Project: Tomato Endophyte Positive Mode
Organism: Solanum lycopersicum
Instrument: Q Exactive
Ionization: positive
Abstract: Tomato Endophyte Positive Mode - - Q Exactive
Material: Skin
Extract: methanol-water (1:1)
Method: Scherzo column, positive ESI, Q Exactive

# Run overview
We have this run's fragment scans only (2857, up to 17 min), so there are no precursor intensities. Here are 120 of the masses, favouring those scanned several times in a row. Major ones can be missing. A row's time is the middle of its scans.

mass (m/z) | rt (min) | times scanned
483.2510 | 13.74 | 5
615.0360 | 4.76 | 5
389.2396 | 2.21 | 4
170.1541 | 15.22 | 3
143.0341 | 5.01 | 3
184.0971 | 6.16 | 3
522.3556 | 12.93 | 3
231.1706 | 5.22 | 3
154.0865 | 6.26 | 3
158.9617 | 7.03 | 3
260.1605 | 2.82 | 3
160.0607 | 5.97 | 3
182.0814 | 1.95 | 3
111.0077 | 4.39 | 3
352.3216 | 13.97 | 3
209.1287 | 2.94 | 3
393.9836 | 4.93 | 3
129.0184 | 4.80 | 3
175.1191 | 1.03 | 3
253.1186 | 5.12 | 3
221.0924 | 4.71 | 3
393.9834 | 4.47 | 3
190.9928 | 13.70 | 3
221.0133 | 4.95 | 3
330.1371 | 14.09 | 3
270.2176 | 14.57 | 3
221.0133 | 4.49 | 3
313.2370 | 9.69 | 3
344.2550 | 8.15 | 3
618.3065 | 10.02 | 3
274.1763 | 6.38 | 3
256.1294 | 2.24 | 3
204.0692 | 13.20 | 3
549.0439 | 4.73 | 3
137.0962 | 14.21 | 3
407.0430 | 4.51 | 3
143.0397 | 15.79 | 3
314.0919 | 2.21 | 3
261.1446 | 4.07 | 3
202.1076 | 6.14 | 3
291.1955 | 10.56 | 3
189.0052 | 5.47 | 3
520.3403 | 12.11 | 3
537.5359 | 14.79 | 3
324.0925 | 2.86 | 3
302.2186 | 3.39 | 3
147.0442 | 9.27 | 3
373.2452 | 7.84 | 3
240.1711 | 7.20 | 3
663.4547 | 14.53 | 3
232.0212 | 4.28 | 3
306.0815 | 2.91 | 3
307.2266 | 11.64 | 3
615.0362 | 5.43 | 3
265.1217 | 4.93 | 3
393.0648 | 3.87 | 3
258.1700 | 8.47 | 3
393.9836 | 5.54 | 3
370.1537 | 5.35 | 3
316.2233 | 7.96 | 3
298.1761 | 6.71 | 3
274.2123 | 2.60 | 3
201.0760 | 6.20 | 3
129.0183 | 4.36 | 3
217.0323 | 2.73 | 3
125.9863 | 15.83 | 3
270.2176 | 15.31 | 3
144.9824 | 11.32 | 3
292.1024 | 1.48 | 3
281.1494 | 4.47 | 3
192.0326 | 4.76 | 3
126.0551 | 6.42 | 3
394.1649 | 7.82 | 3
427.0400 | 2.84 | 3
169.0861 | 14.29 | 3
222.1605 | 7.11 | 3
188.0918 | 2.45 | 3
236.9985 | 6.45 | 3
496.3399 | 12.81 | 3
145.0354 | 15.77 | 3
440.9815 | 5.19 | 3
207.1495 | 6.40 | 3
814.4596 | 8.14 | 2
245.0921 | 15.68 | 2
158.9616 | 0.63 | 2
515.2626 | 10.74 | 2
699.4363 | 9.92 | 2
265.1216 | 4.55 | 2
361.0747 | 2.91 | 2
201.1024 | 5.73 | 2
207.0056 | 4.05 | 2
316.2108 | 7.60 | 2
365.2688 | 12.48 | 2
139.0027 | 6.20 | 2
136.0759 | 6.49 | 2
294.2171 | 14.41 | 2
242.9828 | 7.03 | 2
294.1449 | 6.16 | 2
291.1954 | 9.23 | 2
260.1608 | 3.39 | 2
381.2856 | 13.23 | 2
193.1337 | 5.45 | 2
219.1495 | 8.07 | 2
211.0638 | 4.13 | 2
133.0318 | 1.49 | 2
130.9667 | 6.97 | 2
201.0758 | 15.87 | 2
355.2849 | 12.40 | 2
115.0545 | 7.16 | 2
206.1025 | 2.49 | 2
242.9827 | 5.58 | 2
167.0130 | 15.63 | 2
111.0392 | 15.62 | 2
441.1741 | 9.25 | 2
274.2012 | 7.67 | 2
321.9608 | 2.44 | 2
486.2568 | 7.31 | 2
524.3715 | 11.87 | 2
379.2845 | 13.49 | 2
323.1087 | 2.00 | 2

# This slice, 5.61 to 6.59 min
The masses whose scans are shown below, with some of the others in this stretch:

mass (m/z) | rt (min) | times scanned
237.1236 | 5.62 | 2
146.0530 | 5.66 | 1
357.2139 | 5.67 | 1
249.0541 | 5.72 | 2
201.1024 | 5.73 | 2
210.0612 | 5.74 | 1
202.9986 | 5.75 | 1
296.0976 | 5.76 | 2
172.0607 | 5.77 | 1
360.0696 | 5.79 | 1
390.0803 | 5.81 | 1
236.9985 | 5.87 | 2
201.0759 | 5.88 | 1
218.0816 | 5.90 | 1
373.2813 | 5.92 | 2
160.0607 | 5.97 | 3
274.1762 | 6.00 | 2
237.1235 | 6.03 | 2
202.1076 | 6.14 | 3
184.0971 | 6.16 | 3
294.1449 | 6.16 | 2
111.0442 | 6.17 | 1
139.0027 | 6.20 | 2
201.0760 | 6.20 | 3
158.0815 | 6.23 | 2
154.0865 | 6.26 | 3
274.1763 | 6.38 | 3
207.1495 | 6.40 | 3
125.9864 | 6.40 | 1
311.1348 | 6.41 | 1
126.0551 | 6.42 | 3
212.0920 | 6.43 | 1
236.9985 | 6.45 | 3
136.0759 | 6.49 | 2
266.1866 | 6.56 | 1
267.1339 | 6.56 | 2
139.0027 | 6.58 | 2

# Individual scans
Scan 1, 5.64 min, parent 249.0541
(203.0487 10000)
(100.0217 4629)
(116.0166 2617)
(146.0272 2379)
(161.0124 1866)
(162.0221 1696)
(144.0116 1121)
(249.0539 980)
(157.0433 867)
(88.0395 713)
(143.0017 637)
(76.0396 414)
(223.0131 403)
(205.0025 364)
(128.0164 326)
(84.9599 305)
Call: Peaks explained: 203.0487 C7H11N2O3S+, 100.0217 C4H6NS+. C8H13N2O5S+; most likely C8H12N2O5S as [M+H]+. No structure assigned. Class: Carboxylic acids and derivatives.
Structure candidates for C8H12N2O5S [M+H]+, most likely first: CC1(C(=O)O)NC(C(=O)NCC(=O)O)CS1 (in silico): 17%; O=C(O)CNC(=O)C1CSCC(C(=O)O)N1 (in silico): 3%; not listed: 80%

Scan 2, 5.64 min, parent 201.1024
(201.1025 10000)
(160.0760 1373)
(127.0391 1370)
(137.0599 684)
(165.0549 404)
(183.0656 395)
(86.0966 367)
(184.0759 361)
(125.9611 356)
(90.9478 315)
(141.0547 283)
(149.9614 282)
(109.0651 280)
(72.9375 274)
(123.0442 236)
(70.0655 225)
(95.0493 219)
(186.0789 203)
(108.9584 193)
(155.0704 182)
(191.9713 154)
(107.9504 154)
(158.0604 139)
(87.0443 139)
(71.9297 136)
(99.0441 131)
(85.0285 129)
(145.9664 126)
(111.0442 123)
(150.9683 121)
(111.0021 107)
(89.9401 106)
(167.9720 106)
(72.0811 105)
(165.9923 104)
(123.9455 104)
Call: Peaks explained: 184.0759 C12H10NO+, 160.0760 C10H10NO+, 158.0604 C10H8NO+, 109.0651 C7H9O+, 95.0493 C6H7O+, 70.0655 C4H8N+. The ion is C12H13N2O+.

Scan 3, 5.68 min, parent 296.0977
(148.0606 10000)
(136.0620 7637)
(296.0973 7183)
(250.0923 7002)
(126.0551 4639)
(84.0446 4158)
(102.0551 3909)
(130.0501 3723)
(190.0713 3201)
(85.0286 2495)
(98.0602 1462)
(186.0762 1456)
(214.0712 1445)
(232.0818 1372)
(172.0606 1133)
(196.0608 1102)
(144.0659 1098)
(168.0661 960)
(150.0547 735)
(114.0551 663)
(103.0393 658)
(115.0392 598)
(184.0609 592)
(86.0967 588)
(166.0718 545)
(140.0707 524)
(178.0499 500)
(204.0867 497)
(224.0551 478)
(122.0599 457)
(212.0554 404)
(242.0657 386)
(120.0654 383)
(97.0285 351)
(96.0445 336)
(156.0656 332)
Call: Assigned ions: 250.0923 C9H16NO7+, 148.0606 C5H10NO4+, 126.0551 C6H8NO2+. C10H18NO9+; most likely C10H17NO9 as [M+H]+. No structure assigned. Class: Carboxylic acids and derivatives.
Structure candidates for C10H17NO9 [M+H]+, most likely first: O=C(O)CCC(NCC(O)C(O)C(O)C(=O)O)C(=O)O (in silico): 17%; not listed: 83%

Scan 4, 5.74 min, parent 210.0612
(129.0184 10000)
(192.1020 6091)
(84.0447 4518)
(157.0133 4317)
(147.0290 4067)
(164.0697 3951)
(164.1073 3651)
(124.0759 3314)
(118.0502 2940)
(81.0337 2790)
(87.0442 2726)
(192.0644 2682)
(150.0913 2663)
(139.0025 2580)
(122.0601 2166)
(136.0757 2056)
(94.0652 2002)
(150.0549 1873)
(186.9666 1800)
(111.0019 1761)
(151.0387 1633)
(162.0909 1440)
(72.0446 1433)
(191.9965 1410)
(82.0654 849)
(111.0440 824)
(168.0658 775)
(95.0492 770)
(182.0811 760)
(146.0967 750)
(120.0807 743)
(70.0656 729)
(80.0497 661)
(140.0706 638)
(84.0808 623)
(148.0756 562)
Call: Peaks explained: 157.0133 C6H5O5+, 147.0290 C5H7O5+, 129.0184 C5H5O4+, 87.0442 C4H7O2+, 81.0337 C5H5O+. The ion is C6H12NO7+.

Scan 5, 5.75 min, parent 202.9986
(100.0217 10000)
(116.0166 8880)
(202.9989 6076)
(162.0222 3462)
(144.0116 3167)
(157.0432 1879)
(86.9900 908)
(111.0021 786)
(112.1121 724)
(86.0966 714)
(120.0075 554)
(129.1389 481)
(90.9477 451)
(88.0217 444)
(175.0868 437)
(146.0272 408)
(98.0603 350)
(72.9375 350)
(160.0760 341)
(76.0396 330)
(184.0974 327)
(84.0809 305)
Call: Not annotated.

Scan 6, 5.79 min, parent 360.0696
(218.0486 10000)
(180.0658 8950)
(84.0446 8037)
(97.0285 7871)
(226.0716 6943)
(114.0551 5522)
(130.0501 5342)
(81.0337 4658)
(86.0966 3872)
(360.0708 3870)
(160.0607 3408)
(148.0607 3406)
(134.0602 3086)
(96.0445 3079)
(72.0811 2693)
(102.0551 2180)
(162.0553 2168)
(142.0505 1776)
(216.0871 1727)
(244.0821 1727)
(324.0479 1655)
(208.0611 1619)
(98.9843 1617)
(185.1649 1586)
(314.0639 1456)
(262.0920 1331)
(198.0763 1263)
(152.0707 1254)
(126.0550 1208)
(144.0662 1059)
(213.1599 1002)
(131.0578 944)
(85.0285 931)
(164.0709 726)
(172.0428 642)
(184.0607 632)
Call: Assigned ions: 180.0658 C9H10NO3+, 114.0551 C5H8NO2+, 97.0285 C5H5O2+, 84.0446 C4H6NO+. C10H19NO11P+; most likely C10H18NO11P as [M+H]+. No structure assigned.
Structure candidates for C10H18NO11P [M+H]+, most likely first: O=C(O)CCC(NCC(=O)C(O)C(O)COP(=O)(O)O)C(=O)O (in silico): 11%; NC(CCC(=O)O)C(=O)C(=O)C(O)C(O)C(O)COP(=O)(O)O: 3%; not listed: 86%

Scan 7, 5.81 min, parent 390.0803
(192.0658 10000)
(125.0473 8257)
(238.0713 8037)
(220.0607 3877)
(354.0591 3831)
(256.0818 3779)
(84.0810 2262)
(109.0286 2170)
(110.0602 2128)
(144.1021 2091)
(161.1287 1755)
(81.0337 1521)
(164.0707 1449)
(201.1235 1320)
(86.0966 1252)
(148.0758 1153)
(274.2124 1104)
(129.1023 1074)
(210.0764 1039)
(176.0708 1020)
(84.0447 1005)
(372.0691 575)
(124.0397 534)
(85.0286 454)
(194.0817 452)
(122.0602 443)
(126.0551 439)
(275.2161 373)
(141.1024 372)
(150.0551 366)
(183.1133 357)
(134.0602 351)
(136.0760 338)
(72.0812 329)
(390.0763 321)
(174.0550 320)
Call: Fragment formulas: 354.0591 C11H17NO10P+, 192.0658 C10H10NO3+, 144.1021 C7H14NO2+, 110.0602 C6H8NO+, 109.0286 C6H5O2+, 84.0810 C5H10N+. C11H21NO12P+; most likely C11H20NO12P as [M+H]+. No structure assigned.
Structure candidates for C11H20NO12P [M+H]+, most likely first: O=C(O)CCC(NCC(=O)C(O)C(O)C(O)COP(=O)(O)O)C(=O)O (in silico): 12%; not listed: 88%

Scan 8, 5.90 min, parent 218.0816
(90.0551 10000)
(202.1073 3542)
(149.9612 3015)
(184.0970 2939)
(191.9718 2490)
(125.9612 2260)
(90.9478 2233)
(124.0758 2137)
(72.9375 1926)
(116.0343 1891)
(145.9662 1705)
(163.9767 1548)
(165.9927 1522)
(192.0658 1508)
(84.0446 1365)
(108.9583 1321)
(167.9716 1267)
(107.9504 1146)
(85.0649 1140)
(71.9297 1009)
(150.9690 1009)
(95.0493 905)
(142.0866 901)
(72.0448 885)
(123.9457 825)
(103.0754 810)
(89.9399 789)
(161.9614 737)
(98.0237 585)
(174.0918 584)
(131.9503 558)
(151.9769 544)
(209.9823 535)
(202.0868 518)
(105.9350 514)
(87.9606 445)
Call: Small ions: 142.0866 C7H12NO2+, 124.0758 C7H10NO+, 95.0493 C6H7O+, 85.0649 C5H9O+, 84.0446 C4H6NO+.

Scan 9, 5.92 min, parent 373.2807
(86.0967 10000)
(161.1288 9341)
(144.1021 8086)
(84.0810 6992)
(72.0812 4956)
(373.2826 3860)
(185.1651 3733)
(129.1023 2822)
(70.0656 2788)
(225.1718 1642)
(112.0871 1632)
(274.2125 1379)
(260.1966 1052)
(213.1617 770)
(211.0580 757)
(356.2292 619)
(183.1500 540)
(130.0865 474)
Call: Assigned product ions: 161.1288 C7H17N2O2+, 144.1021 C7H14NO2+, 86.0967 C5H12N+, 84.0810 C5H10N+. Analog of leucylvalyllysine (CC(C)CC(N)C(=O)NC(C(=O)NC(CCCCN)C(=O)O)C(C)C); mass difference +14.0157, +CH2. Formula C18H36N4O4, [M+H]+. The formula is firmer than the structure.

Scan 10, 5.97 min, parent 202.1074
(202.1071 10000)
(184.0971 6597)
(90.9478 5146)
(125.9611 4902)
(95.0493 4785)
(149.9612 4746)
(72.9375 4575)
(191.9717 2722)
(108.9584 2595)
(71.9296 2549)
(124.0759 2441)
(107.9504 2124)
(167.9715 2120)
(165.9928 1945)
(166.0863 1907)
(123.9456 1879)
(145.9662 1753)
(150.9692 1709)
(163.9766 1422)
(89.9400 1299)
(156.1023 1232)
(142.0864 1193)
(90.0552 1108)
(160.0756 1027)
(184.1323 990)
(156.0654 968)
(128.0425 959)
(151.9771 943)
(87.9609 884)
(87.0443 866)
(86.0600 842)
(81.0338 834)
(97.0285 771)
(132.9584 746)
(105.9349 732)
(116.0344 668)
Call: Fragments: 184.0971 C9H14NO3+, 166.0863 C9H12NO2+, 156.1023 C8H14NO2+, 142.0864 C7H12NO2+, 124.0759 C7H10NO+, 95.0493 C6H7O+. Tentative composition C9H16NO4+. Much of the strong signal is not assigned to this ion.

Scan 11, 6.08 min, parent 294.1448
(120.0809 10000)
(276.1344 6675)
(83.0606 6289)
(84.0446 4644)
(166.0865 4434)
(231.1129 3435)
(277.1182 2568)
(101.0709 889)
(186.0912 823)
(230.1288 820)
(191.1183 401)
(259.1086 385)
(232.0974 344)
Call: Tentatively Gln-Phe, NC(=O)CCC(N)C(=O)NC(Cc1ccccc1)C(=O)O or a related isomer (C14H19N3O4, [M+H]+). Class: Carboxylic acids and derivatives.

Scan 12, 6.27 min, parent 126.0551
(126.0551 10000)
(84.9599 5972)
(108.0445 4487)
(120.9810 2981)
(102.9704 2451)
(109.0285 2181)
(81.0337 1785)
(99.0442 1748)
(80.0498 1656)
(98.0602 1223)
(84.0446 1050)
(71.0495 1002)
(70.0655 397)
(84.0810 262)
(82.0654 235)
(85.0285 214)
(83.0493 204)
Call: C6H8NO2+; most likely C6H7NO2 as [M+H]+. No structure assigned.
Structure candidates for C6H7NO2 [M+H]+, most likely first: 4-Aminocatechol, Nc1ccc(O)c(O)c1: 9%; aminohydroquinone, Nc1cc(O)ccc1O: 5%; not listed: 86%

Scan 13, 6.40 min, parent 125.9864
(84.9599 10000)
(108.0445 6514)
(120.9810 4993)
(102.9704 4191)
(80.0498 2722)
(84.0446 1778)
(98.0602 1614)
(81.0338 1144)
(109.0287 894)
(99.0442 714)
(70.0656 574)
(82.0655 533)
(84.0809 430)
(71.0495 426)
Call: Likely calcium adduct ion: CaC3H4NO2+.

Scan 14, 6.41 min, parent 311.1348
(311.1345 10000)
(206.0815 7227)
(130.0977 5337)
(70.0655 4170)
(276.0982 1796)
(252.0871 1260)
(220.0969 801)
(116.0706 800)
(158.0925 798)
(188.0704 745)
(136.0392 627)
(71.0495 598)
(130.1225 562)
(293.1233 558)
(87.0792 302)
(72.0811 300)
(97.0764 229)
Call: Assigned ions: 276.0982 C13H14N3O4+, 252.0871 C12H14NO5+, 220.0969 C12H14NO3+, 206.0815 C11H12NO3+, 130.0977 C5H12N3O+, 70.0655 C4H8N+. C13H19N4O5+; most likely C13H18N4O5 as [M+H]+. No structure assigned.

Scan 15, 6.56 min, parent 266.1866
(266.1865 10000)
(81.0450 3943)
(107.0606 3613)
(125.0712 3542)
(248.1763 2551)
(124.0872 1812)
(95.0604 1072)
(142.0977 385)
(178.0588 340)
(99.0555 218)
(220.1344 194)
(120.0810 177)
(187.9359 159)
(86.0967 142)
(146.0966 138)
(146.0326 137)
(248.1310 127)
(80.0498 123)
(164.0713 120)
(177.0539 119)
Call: Tentative composition C14H24N3O2+. A better scan would help confirm this.

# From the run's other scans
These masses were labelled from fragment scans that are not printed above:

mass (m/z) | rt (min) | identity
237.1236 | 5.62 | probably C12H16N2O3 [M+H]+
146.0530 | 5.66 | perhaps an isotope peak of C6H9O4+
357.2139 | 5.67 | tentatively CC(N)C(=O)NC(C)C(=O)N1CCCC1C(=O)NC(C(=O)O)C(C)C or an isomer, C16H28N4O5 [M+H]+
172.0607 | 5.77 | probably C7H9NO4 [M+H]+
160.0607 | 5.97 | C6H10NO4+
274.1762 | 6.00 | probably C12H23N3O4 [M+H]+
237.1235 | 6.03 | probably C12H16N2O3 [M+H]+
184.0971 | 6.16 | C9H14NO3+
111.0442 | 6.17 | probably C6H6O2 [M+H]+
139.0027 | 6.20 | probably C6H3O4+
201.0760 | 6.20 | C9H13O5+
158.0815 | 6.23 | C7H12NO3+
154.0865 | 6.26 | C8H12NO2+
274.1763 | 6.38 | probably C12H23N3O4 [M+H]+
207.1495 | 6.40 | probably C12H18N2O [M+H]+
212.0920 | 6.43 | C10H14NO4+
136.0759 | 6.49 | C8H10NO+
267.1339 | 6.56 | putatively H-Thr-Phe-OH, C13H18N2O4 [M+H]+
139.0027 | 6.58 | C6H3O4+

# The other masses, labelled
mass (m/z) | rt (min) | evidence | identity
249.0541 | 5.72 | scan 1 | probably C8H12N2O5S [M+H]+
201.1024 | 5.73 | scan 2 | probably C12H13N2O+
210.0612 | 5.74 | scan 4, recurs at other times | probably C6H12NO7+ (perhaps background, or a peak's tail)
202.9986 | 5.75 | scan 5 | unassigned
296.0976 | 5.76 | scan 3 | probably C10H17NO9 [M+H]+
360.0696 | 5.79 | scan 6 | probably C10H18NO11P [M+H]+
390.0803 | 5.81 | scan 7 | probably C11H20NO12P [M+H]+
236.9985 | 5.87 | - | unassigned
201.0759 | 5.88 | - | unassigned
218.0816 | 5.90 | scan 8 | unassigned
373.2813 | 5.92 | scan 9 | probably C18H36N4O4 [M+H]+
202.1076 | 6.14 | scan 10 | tentatively C9H16NO4+ (the spectrum may be mixed)
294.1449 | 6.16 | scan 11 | tentatively Gln-Phe or an isomer, C14H19N3O4 [M+H]+
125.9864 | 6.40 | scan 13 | probably a calcium adduct ion
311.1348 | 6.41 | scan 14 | probably C13H18N4O5 [M+H]+
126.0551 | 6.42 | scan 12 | probably C6H7NO2 [M+H]+
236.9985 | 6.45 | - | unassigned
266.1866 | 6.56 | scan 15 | tentatively C14H24N3O2+